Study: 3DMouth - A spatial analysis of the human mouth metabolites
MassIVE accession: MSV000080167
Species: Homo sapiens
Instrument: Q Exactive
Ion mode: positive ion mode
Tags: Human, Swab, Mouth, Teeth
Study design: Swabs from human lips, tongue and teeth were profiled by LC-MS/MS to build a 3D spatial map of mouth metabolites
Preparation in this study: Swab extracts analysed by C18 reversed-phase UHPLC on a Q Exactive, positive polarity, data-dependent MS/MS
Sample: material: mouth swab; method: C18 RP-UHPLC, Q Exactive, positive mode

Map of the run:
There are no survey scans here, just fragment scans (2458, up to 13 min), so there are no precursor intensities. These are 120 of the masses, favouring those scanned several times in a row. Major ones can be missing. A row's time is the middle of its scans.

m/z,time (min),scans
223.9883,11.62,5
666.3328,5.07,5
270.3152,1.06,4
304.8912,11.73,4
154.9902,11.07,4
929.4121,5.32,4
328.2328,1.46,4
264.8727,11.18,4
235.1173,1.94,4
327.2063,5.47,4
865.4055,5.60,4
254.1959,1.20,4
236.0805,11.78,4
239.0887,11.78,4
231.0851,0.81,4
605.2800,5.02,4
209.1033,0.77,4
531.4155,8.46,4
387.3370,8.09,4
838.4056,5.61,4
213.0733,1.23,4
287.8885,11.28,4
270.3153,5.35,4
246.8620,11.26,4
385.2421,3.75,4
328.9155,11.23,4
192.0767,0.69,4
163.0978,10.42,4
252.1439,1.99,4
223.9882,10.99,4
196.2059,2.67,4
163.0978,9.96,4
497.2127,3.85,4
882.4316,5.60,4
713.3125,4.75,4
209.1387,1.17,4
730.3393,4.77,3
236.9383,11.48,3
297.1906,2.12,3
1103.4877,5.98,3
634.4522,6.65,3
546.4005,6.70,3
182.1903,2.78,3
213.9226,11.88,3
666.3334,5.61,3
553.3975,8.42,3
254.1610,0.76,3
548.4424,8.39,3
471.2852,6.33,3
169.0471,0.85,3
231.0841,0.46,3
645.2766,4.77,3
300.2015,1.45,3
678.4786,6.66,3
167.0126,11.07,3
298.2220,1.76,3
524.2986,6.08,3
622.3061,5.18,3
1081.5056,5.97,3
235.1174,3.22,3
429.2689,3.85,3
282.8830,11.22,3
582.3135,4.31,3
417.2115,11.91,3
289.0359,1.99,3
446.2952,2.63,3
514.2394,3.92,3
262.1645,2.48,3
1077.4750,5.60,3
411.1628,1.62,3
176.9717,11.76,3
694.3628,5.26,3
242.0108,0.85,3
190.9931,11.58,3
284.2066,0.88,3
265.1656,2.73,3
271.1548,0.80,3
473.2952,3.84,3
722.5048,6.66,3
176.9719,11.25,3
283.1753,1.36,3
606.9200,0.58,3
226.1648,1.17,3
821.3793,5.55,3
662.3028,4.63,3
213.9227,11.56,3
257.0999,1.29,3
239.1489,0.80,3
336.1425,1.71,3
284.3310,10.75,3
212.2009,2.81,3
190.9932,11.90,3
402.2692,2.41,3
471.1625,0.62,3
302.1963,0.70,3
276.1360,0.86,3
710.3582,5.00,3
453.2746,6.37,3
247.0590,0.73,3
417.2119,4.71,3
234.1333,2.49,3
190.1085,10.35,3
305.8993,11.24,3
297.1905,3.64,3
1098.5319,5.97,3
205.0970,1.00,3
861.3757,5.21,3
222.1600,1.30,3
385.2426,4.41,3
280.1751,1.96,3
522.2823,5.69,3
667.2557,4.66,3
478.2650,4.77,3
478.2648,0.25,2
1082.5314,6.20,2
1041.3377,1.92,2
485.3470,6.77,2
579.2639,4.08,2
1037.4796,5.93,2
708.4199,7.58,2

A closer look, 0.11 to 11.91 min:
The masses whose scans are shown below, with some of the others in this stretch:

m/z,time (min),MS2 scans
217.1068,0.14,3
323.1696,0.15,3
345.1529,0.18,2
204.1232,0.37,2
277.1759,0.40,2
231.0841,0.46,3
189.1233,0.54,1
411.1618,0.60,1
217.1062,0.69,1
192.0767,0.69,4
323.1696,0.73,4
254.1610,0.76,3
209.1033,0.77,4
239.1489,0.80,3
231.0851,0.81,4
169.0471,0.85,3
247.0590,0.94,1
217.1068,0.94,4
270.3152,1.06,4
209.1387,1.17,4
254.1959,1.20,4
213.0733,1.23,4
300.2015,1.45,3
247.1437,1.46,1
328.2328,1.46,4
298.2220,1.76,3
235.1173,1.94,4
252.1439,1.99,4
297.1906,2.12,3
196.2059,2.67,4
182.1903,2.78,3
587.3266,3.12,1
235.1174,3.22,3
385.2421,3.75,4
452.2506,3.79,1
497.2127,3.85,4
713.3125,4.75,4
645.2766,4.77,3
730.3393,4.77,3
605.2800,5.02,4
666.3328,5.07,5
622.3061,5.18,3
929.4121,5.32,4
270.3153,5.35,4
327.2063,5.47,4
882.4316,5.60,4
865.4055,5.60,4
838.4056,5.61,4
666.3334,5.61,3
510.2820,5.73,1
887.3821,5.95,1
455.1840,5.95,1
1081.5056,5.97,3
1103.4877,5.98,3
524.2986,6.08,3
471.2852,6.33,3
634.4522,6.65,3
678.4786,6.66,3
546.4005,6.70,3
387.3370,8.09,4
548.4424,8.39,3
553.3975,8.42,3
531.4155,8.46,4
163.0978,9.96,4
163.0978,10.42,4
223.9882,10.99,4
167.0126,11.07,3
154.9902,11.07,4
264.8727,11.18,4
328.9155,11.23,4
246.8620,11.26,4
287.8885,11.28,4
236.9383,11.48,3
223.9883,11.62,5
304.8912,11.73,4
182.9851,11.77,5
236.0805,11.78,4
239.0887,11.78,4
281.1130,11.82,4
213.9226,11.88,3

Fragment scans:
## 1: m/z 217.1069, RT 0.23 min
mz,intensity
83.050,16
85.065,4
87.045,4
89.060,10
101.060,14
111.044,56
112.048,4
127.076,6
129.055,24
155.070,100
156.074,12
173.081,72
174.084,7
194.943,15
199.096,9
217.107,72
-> The ion is C10H17O5+.
Annotated peaks:
83.050 C5H7O+
87.045 C4H7O2+
89.060 C4H9O2+
101.060 C5H9O2+
111.044 C6H7O2+
127.076 C7H11O2+ (loss of C3H6O3)
129.055 C6H9O3+ (loss of C4H8O2)
199.096 C10H15O4+ (loss of H2O)

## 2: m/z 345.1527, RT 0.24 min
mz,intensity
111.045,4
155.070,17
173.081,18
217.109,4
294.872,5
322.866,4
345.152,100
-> The ion is C14H26NaO8+. Another ion of the same compound would help confirm this.
Annotated peaks:
111.045 C6H7O2+
345.152 C14H26NaO8+ (precursor)

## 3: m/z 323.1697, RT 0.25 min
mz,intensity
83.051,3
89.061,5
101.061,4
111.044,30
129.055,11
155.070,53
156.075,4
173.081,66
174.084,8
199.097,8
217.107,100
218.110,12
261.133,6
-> The ion is C14H27O8+.
Annotated peaks:
89.061 C4H9O2+
101.061 C5H9O2+
111.044 C6H7O2+
129.055 C6H9O3+
261.133 C12H21O6+ (loss of C2H6O2)

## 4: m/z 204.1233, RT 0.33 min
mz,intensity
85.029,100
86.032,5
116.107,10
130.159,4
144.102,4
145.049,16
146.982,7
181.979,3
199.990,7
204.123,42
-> The ion is C9H18NO4+.
Annotated peaks:
85.029 C4H5O2+
116.107 C6H14NO+ (loss of C3H4O3)
145.049 C6H9O4+ (loss of C3H9N)
204.123 C9H18NO4+ (precursor)

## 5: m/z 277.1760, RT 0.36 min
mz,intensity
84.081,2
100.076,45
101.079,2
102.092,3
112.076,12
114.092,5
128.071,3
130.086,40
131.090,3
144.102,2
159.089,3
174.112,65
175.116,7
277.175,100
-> C12H25N2O5+; most likely C12H24N2O5 as [M+H]+. No structure assigned.
Annotated peaks:
100.076 C5H10NO+
102.092 C5H12NO+
112.076 C6H10NO+
114.092 C6H12NO+
130.086 C6H12NO2+
174.112 C8H16NO3+
277.175 C12H25N2O5+ (precursor)
Possible structures for C12H24N2O5 [M+H]+ (probability):
[O-][N+]1(CCOCC[N+]2([O-])CCOCC2)CCOCC1 (in silico), p=0.15
4-[2-(2-morpholin-4-yloxyethoxy)ethoxy]morpholine, C(CON1CCOCC1)OCCON1CCOCC1, p=0.04
not listed, p=0.81

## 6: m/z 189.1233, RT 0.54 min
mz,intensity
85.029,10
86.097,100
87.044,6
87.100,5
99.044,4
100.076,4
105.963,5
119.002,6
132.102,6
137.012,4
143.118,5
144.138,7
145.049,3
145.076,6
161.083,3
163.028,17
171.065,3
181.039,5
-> C8H17N2O3+; most likely C8H16N2O3 as [M+H]+. No structure assigned. Class: Carboxylic acids and derivatives.
Annotated peaks:
85.029 C4H5O2+
86.097 C5H12N+
87.044 C4H7O2+
99.044 C5H7O2+ (loss of C3H10N2O)
132.102 C6H14NO2+ (loss of C2H3NO)
143.118 C7H15N2O+ (loss of CH2O2)

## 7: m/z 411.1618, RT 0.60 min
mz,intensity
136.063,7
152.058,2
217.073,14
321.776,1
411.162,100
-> The ion is C18H28NaO9+. Another ion of the same compound would help confirm this.
Annotated peaks:
217.073 C9H13O6+
411.162 C18H28NaO9+ (precursor)

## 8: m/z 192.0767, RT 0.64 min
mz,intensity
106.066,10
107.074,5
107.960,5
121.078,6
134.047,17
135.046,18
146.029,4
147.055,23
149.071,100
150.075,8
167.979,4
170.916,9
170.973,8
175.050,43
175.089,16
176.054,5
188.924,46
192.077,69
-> C9H10N3O2+; most likely C9H9N3O2 as [M+H]+. No structure assigned.
Annotated peaks:
106.066 C7H8N+ (loss of C2H2N2O2)
121.078 C7H9N2+ (loss of C2HNO2)
135.046 C8H7O2+ (loss of CH3N3)
147.055 C8H7N2O+ (loss of CH3NO)
149.071 C8H9N2O+ (loss of HNCO)
175.050 C9H7N2O2+ (loss of NH3)
192.077 C9H10N3O2+ (precursor)

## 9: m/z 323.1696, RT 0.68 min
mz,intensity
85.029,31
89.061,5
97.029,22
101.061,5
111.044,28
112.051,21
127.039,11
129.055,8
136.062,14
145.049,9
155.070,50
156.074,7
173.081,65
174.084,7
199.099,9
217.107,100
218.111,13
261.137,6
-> The ion is C14H27O8+.
Annotated peaks:
85.029 C4H5O2+
89.061 C4H9O2+
97.029 C5H5O2+
101.061 C5H9O2+
111.044 C6H7O2+
127.039 C6H7O3+
129.055 C6H9O3+
145.049 C6H9O4+

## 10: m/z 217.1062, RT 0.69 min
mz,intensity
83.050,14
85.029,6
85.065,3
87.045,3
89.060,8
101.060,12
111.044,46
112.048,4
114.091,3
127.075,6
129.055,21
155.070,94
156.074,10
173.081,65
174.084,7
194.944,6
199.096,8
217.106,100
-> The ion is C10H17O5+. May be an in-source fragment.
Annotated peaks:
83.050 C5H7O+
85.029 C4H5O2+
89.060 C4H9O2+
101.060 C5H9O2+
111.044 C6H7O2+
127.075 C7H11O2+ (loss of C3H6O3)
129.055 C6H9O3+ (loss of C4H8O2)
199.096 C10H15O4+ (loss of H2O)

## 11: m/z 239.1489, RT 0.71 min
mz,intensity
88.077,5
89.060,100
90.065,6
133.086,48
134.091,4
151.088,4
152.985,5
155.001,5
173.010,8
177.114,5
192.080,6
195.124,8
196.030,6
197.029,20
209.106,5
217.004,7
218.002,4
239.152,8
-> C10H23O6+; most likely C10H22O6 as [M+H]+. No structure assigned.
Annotated peaks:
89.060 C4H9O2+
177.114 C8H17O4+ (loss of C2H6O2)
195.124 C8H19O5+ (loss of C2H4O)
239.152 C10H23O6+ (precursor)
Possible structures for C10H22O6 [M+H]+ (probability):
pentaethylene glycol, OCCOCCOCCOCCOCCO, p=0.43
not listed, p=0.57

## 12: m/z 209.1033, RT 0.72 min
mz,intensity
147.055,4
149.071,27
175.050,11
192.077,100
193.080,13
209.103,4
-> Elutes with scan 8, and the two masses fit one molecule, C9H9N3O2, as [M+H]+ there and [M+NH4]+ here. So this ion is probably C9H13N4O2+.
Annotated peaks:
149.071 C8H9N2O+ (loss of CH4N2O)
192.077 C9H10N3O2+ (loss of NH3)
209.103 C9H13N4O2+ (precursor)
Possible structures (probability):
[3-(carbamoylamino)-4-methylphenyl]urea, Cc1ccc(NC(N)=O)cc1NC(N)=O as [M+H]+, p=0.19
[3-(carbamoylamino)-2-methylphenyl]urea, Cc1c(NC(N)=O)cccc1NC(N)=O as [M+H]+, p=0.06
(3-isocyanato-4-methylphenyl)urea, Cc1ccc(NC(N)=O)cc1N=C=O as [M+NH4]+, p=0.05
not listed, p=0.70

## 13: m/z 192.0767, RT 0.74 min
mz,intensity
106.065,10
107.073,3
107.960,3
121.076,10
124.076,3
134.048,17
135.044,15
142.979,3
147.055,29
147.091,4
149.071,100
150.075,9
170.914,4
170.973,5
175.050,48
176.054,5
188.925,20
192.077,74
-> The ion is C9H10N3O2+.
Annotated peaks:
106.065 C7H8N+ (loss of C2H2N2O2)
121.076 C7H9N2+ (loss of C2HNO2)
135.044 C8H7O2+ (loss of CH3N3)
147.055 C8H7N2O+ (loss of CH3NO)
149.071 C8H9N2O+ (loss of HNCO)
175.050 C9H7N2O2+ (loss of NH3)
192.077 C9H10N3O2+ (precursor)

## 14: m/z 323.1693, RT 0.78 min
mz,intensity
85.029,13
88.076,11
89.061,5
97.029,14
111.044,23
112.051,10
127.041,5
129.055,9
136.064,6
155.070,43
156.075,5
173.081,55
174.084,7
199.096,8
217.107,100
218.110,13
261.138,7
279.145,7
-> The ion is C14H27O8+.
Annotated peaks:
85.029 C4H5O2+
89.061 C4H9O2+
97.029 C5H5O2+
111.044 C6H7O2+
127.041 C6H7O3+
129.055 C6H9O3+
279.145 C12H23O7+ (loss of C2H4O)

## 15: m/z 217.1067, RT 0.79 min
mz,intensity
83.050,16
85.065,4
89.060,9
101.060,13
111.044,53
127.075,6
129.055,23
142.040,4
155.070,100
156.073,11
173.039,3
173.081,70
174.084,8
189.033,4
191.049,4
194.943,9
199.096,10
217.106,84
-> The ion is C10H17O5+.
Annotated peaks:
83.050 C5H7O+
85.065 C5H9O+
89.060 C4H9O2+
101.060 C5H9O2+
111.044 C6H7O2+
127.075 C7H11O2+ (loss of C3H6O3)
129.055 C6H9O3+ (loss of C4H8O2)
199.096 C10H15O4+ (loss of H2O)

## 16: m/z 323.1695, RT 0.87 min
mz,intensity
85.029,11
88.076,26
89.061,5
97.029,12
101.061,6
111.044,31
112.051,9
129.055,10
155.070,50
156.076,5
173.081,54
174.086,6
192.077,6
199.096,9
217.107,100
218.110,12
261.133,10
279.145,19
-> The ion is C14H27O8+.
Annotated peaks:
85.029 C4H5O2+
89.061 C4H9O2+
97.029 C5H5O2+
101.061 C5H9O2+
111.044 C6H7O2+
129.055 C6H9O3+
261.133 C12H21O6+ (loss of C2H6O2)
279.145 C12H23O7+ (loss of C2H4O)

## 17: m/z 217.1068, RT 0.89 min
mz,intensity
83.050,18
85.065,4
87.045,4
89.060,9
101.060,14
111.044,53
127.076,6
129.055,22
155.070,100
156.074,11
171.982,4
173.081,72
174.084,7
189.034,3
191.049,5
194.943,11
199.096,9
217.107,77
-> The ion is C10H17O5+.
Annotated peaks:
83.050 C5H7O+
89.060 C4H9O2+
101.060 C5H9O2+
111.044 C6H7O2+
127.076 C7H11O2+ (loss of C3H6O3)
129.055 C6H9O3+ (loss of C4H8O2)
199.096 C10H15O4+ (loss of H2O)

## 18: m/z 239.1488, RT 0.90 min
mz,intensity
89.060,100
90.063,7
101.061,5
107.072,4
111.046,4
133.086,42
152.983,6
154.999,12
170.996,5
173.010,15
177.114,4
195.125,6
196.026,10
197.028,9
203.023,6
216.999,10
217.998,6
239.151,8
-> C10H23O6+; most likely C10H22O6 as [M+H]+. No structure assigned.
Annotated peaks:
89.060 C4H9O2+
101.061 C5H9O2+
107.072 C4H11O3+
177.114 C8H17O4+ (loss of C2H6O2)
239.151 C10H23O6+ (precursor)
Possible structures for C10H22O6 [M+H]+ (probability):
pentaethylene glycol, OCCOCCOCCOCCOCCO, p=0.43
not listed, p=0.57

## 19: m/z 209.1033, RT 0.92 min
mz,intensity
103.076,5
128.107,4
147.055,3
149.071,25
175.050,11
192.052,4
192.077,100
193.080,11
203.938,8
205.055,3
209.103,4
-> This mass peaks at the same time as that of scan 8, and the two masses fit one molecule, C9H9N3O2, as [M+H]+ there and [M+NH4]+ here. The ion is then C9H13N4O2+.
Annotated peaks:
103.076 C5H11O2+
149.071 C8H9N2O+ (loss of CH4N2O)
192.077 C9H10N3O2+ (loss of NH3)
209.103 C9H13N4O2+ (precursor)
Possible structures (probability):
[3-(carbamoylamino)-4-methylphenyl]urea, Cc1ccc(NC(N)=O)cc1NC(N)=O as [M+H]+, p=0.19
[3-(carbamoylamino)-2-methylphenyl]urea, Cc1c(NC(N)=O)cccc1NC(N)=O as [M+H]+, p=0.06
(3-isocyanato-4-methylphenyl)urea, Cc1ccc(NC(N)=O)cc1N=C=O as [M+NH4]+, p=0.05
not listed, p=0.70

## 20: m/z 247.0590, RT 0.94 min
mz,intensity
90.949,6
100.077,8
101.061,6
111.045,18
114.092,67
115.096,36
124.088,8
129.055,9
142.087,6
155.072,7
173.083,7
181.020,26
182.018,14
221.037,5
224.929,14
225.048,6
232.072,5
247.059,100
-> The ion is C9H12KN4O2+. Another ion of the same compound would help confirm this.
Annotated peaks:
100.077 C5H10NO+
101.061 C5H9O2+
111.045 C6H7O2+
114.092 C6H12NO+
124.088 C6H10N3+
142.087 C7H12NO2+
247.059 C9H12KN4O2+ (precursor)

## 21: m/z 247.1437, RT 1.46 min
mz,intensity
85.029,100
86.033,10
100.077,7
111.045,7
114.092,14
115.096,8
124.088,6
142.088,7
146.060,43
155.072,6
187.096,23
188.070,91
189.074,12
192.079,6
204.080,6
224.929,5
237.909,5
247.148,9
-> The ion is C14H19N2O2+.
Annotated peaks:
85.029 C4H5O2+
100.077 C5H10NO+
111.045 C6H7O2+
114.092 C6H12NO+
142.088 C7H12NO2+
146.060 C9H8NO+
188.070 C11H10NO2+ (loss of C3H9N)
247.148 C14H19N2O2+ (precursor)

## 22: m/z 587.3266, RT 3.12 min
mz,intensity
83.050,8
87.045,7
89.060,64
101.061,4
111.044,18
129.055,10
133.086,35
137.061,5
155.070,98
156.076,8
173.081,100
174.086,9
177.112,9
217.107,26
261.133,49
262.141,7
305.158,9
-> The ion is C26H51O14+.
Annotated peaks:
83.050 C5H7O+
87.045 C4H7O2+
89.060 C4H9O2+
111.044 C6H7O2+
129.055 C6H9O3+
137.061 C8H9O2+
177.112 C8H17O4+
261.133 C12H21O6+
305.158 C14H25O7+

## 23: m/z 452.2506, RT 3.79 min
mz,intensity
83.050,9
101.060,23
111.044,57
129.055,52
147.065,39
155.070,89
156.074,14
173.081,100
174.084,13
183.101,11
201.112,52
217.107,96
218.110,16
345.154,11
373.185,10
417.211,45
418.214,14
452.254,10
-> C20H38NO10+; most likely C20H34O10 as [M+NH4]+. No structure assigned.
Annotated peaks:
83.050 C5H7O+
101.060 C5H9O2+
111.044 C6H7O2+
129.055 C6H9O3+
147.065 C6H11O4+
183.101 C10H15O3+
201.112 C10H17O4+
373.185 C18H29O8+
417.211 C20H33O9+ (loss of H2O + NH3)
452.254 C20H38NO10+ (precursor)

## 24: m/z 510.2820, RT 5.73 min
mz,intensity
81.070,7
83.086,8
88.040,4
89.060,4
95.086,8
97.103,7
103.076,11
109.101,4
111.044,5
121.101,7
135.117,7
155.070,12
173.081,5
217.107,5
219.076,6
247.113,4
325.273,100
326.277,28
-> The ion is C23H45NO9P+. Class: Glycerophospholipids.
Annotated peaks:
81.070 C6H9+
83.086 C6H11+
89.060 C4H9O2+
95.086 C7H11+
97.103 C7H13+
103.076 C5H11O2+
109.101 C8H13+
111.044 C6H7O2+
121.101 C9H13+
135.117 C10H15+
325.273 C20H37O3+

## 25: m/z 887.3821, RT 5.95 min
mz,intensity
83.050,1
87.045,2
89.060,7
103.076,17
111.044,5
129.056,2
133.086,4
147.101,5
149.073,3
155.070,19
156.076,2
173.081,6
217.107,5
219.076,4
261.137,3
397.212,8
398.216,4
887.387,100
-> C40H64NaO20+; most likely C40H64O20 as [M+Na]+. No structure assigned. Another ion of the same compound would help confirm this.
Annotated peaks:
83.050 C5H7O+
87.045 C4H7O2+
89.060 C4H9O2+
103.076 C5H11O2+
111.044 C6H7O2+
129.056 C6H9O3+
147.101 C7H15O3+
887.387 C40H64NaO20+ (precursor)

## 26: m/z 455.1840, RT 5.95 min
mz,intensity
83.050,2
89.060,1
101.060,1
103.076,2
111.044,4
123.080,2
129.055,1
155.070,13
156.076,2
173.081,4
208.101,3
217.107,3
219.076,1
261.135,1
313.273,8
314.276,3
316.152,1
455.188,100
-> Tentatively Lactone G (AA-DEG), O=C1CCCCC(=O)OCCOCCO1 (C10H16O5, [2M+Na]+). Another ion of the same compound would help confirm this.
Annotated peaks:
83.050 C5H7O+
89.060 C4H9O2+
101.060 C5H9O2+
103.076 C5H11O2+
111.044 C6H7O2+
123.080 C8H11O+
129.055 C6H9O3+
261.135 C12H21O6+
455.188 C20H32NaO10+ (precursor)

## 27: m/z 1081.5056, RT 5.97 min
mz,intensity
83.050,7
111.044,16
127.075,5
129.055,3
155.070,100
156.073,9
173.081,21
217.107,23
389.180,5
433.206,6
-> Ion formula probably C50H81O25+.
Annotated peaks:
83.050 C5H7O+
111.044 C6H7O2+
127.075 C7H11O2+
389.180 C18H29O9+

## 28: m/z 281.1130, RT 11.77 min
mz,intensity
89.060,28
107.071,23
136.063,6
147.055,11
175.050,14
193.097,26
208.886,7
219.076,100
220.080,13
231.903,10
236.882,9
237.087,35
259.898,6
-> By mass alone: 107.071 C4H11O3+, 89.060 C4H9O2+. Possible markers: 89.060 (polyethylene glycol unit). Ranked ion formulas (unconfirmed): C13H17N2O5+, score 0.29. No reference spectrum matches.

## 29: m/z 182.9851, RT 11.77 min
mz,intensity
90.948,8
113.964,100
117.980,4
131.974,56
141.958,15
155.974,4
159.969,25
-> Likely inorganic or metal-containing ion.

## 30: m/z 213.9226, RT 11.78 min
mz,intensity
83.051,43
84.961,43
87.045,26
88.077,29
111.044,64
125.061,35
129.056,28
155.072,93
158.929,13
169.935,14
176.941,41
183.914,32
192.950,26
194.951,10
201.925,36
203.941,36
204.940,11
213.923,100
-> Likely iron adduct ion: FeC5H3N2O2Cl+. A better scan would help confirm this.

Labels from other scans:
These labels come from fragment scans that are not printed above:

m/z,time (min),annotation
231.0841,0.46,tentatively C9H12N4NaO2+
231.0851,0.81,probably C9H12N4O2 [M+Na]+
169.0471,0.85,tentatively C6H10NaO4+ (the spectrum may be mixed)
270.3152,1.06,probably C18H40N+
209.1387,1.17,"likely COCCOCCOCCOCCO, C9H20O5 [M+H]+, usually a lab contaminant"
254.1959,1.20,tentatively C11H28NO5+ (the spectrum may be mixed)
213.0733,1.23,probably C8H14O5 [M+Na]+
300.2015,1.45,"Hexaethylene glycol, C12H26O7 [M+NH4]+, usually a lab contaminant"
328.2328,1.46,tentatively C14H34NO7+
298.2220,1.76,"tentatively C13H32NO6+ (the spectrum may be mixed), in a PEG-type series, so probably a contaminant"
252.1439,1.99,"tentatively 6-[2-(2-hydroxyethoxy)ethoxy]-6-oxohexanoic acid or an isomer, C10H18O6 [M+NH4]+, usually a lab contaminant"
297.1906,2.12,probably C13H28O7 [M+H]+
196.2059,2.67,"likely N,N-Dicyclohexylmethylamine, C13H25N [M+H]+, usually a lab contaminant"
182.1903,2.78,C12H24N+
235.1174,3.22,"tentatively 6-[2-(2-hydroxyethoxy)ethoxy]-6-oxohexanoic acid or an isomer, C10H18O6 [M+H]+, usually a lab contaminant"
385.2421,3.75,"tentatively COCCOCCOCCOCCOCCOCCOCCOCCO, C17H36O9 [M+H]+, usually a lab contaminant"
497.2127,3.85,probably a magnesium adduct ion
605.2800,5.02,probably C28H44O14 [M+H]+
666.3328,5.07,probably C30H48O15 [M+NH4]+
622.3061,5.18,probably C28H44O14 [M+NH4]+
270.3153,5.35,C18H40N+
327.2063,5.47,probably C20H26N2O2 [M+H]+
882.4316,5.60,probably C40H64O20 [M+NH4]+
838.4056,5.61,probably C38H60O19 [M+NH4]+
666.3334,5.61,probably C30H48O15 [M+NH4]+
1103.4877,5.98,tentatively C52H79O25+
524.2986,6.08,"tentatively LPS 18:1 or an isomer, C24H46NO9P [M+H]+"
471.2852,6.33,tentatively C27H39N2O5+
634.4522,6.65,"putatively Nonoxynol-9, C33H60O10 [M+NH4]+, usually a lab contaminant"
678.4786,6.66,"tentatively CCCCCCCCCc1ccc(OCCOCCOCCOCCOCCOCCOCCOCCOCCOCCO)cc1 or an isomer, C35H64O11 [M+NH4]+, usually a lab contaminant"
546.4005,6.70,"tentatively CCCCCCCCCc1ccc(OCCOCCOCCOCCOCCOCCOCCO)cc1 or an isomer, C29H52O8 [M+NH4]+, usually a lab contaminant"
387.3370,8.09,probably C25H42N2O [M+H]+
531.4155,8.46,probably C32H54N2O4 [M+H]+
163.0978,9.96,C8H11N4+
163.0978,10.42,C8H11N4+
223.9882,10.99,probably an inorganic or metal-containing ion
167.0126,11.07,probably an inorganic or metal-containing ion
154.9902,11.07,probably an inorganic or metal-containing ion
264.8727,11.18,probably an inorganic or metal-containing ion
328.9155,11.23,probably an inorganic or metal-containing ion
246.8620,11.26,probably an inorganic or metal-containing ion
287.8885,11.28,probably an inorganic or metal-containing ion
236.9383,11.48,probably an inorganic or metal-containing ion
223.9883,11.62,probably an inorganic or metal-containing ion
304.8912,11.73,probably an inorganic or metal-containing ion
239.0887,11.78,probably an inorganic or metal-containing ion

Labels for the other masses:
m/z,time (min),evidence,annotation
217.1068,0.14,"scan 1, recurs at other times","C10H17O5+ (perhaps background, or a peak's tail)"
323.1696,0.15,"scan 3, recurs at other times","C14H27O8+ (perhaps background, or a peak's tail)"
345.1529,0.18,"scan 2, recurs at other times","probably C14H26NaO8+ (perhaps background, or a peak's tail)"
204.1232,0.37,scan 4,C9H18NO4+
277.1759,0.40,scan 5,probably C12H24N2O5 [M+H]+
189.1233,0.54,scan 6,probably C8H16N2O3 [M+H]+
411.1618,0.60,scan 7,probably C18H28NaO9+
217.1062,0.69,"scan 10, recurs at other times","C10H17O5+ (perhaps background, or a peak's tail)"
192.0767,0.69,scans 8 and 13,probably C9H9N3O2 [M+H]+
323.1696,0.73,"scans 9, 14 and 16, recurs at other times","C14H27O8+ (perhaps background, or a peak's tail)"
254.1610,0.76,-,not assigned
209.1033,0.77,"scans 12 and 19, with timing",probably [M+NH4]+ of the molecule that gives 192.0767 (C9H9N3O2)
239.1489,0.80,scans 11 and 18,probably C10H22O6 [M+H]+
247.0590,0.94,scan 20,probably C9H12KN4O2+
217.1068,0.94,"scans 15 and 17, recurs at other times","C10H17O5+ (perhaps background, or a peak's tail)"
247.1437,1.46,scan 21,C14H19N2O2+
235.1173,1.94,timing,"probably [M+H]+ of the molecule that gives 252.1439 (C10H18O6), usually a lab contaminant"
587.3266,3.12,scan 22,C26H51O14+
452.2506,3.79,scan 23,probably C20H34O10 [M+NH4]+
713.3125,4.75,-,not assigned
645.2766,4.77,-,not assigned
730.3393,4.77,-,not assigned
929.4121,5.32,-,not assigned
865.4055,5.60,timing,probably [M+H]+ of the molecule that gives 882.4316 (C40H64O20)
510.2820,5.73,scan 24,C23H45NO9P+
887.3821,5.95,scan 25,probably C40H64O20 [M+Na]+
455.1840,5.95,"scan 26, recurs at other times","tentatively Lactone G (AA-DEG), C10H16O5 [2M+Na]+, usually a lab contaminant (perhaps background, or a peak's tail)"
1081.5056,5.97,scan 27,tentatively C50H81O25+
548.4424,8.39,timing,probably [M+NH4]+ of the molecule that gives 531.4155 (C32H54N2O4)
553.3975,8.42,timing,probably [M+Na]+ of the molecule that gives 531.4155 (C32H54N2O4)
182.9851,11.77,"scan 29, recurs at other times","probably an inorganic or metal-containing ion (perhaps background, or a peak's tail)"
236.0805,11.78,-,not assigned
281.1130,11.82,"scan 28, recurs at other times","not assigned (perhaps background, or a peak's tail)"
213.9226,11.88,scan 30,probably an iron adduct ion

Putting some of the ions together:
- At 0.69 min, 2 masses probably come from one molecule, C9H9N3O2: 192.0767 [M+H]+ and 209.1033 [M+NH4]+.
- At 1.99 min, 2 masses probably come from one molecule, tentatively 6-[2-(2-hydroxyethoxy)ethoxy]-6-oxohexanoic acid or an isomer (C10H18O6), usually a lab contaminant: 252.1439 [M+NH4]+ and 235.1173 [M+H]+.
- At 5.60 min, 2 masses probably come from one molecule, C40H64O20: 882.4316 [M+NH4]+ and 865.4055 [M+H]+.
- At 8.46 min, 3 masses probably come from one molecule, C32H54N2O4: 531.4155 [M+H]+, 553.3975 [M+Na]+ and 548.4424 [M+NH4]+.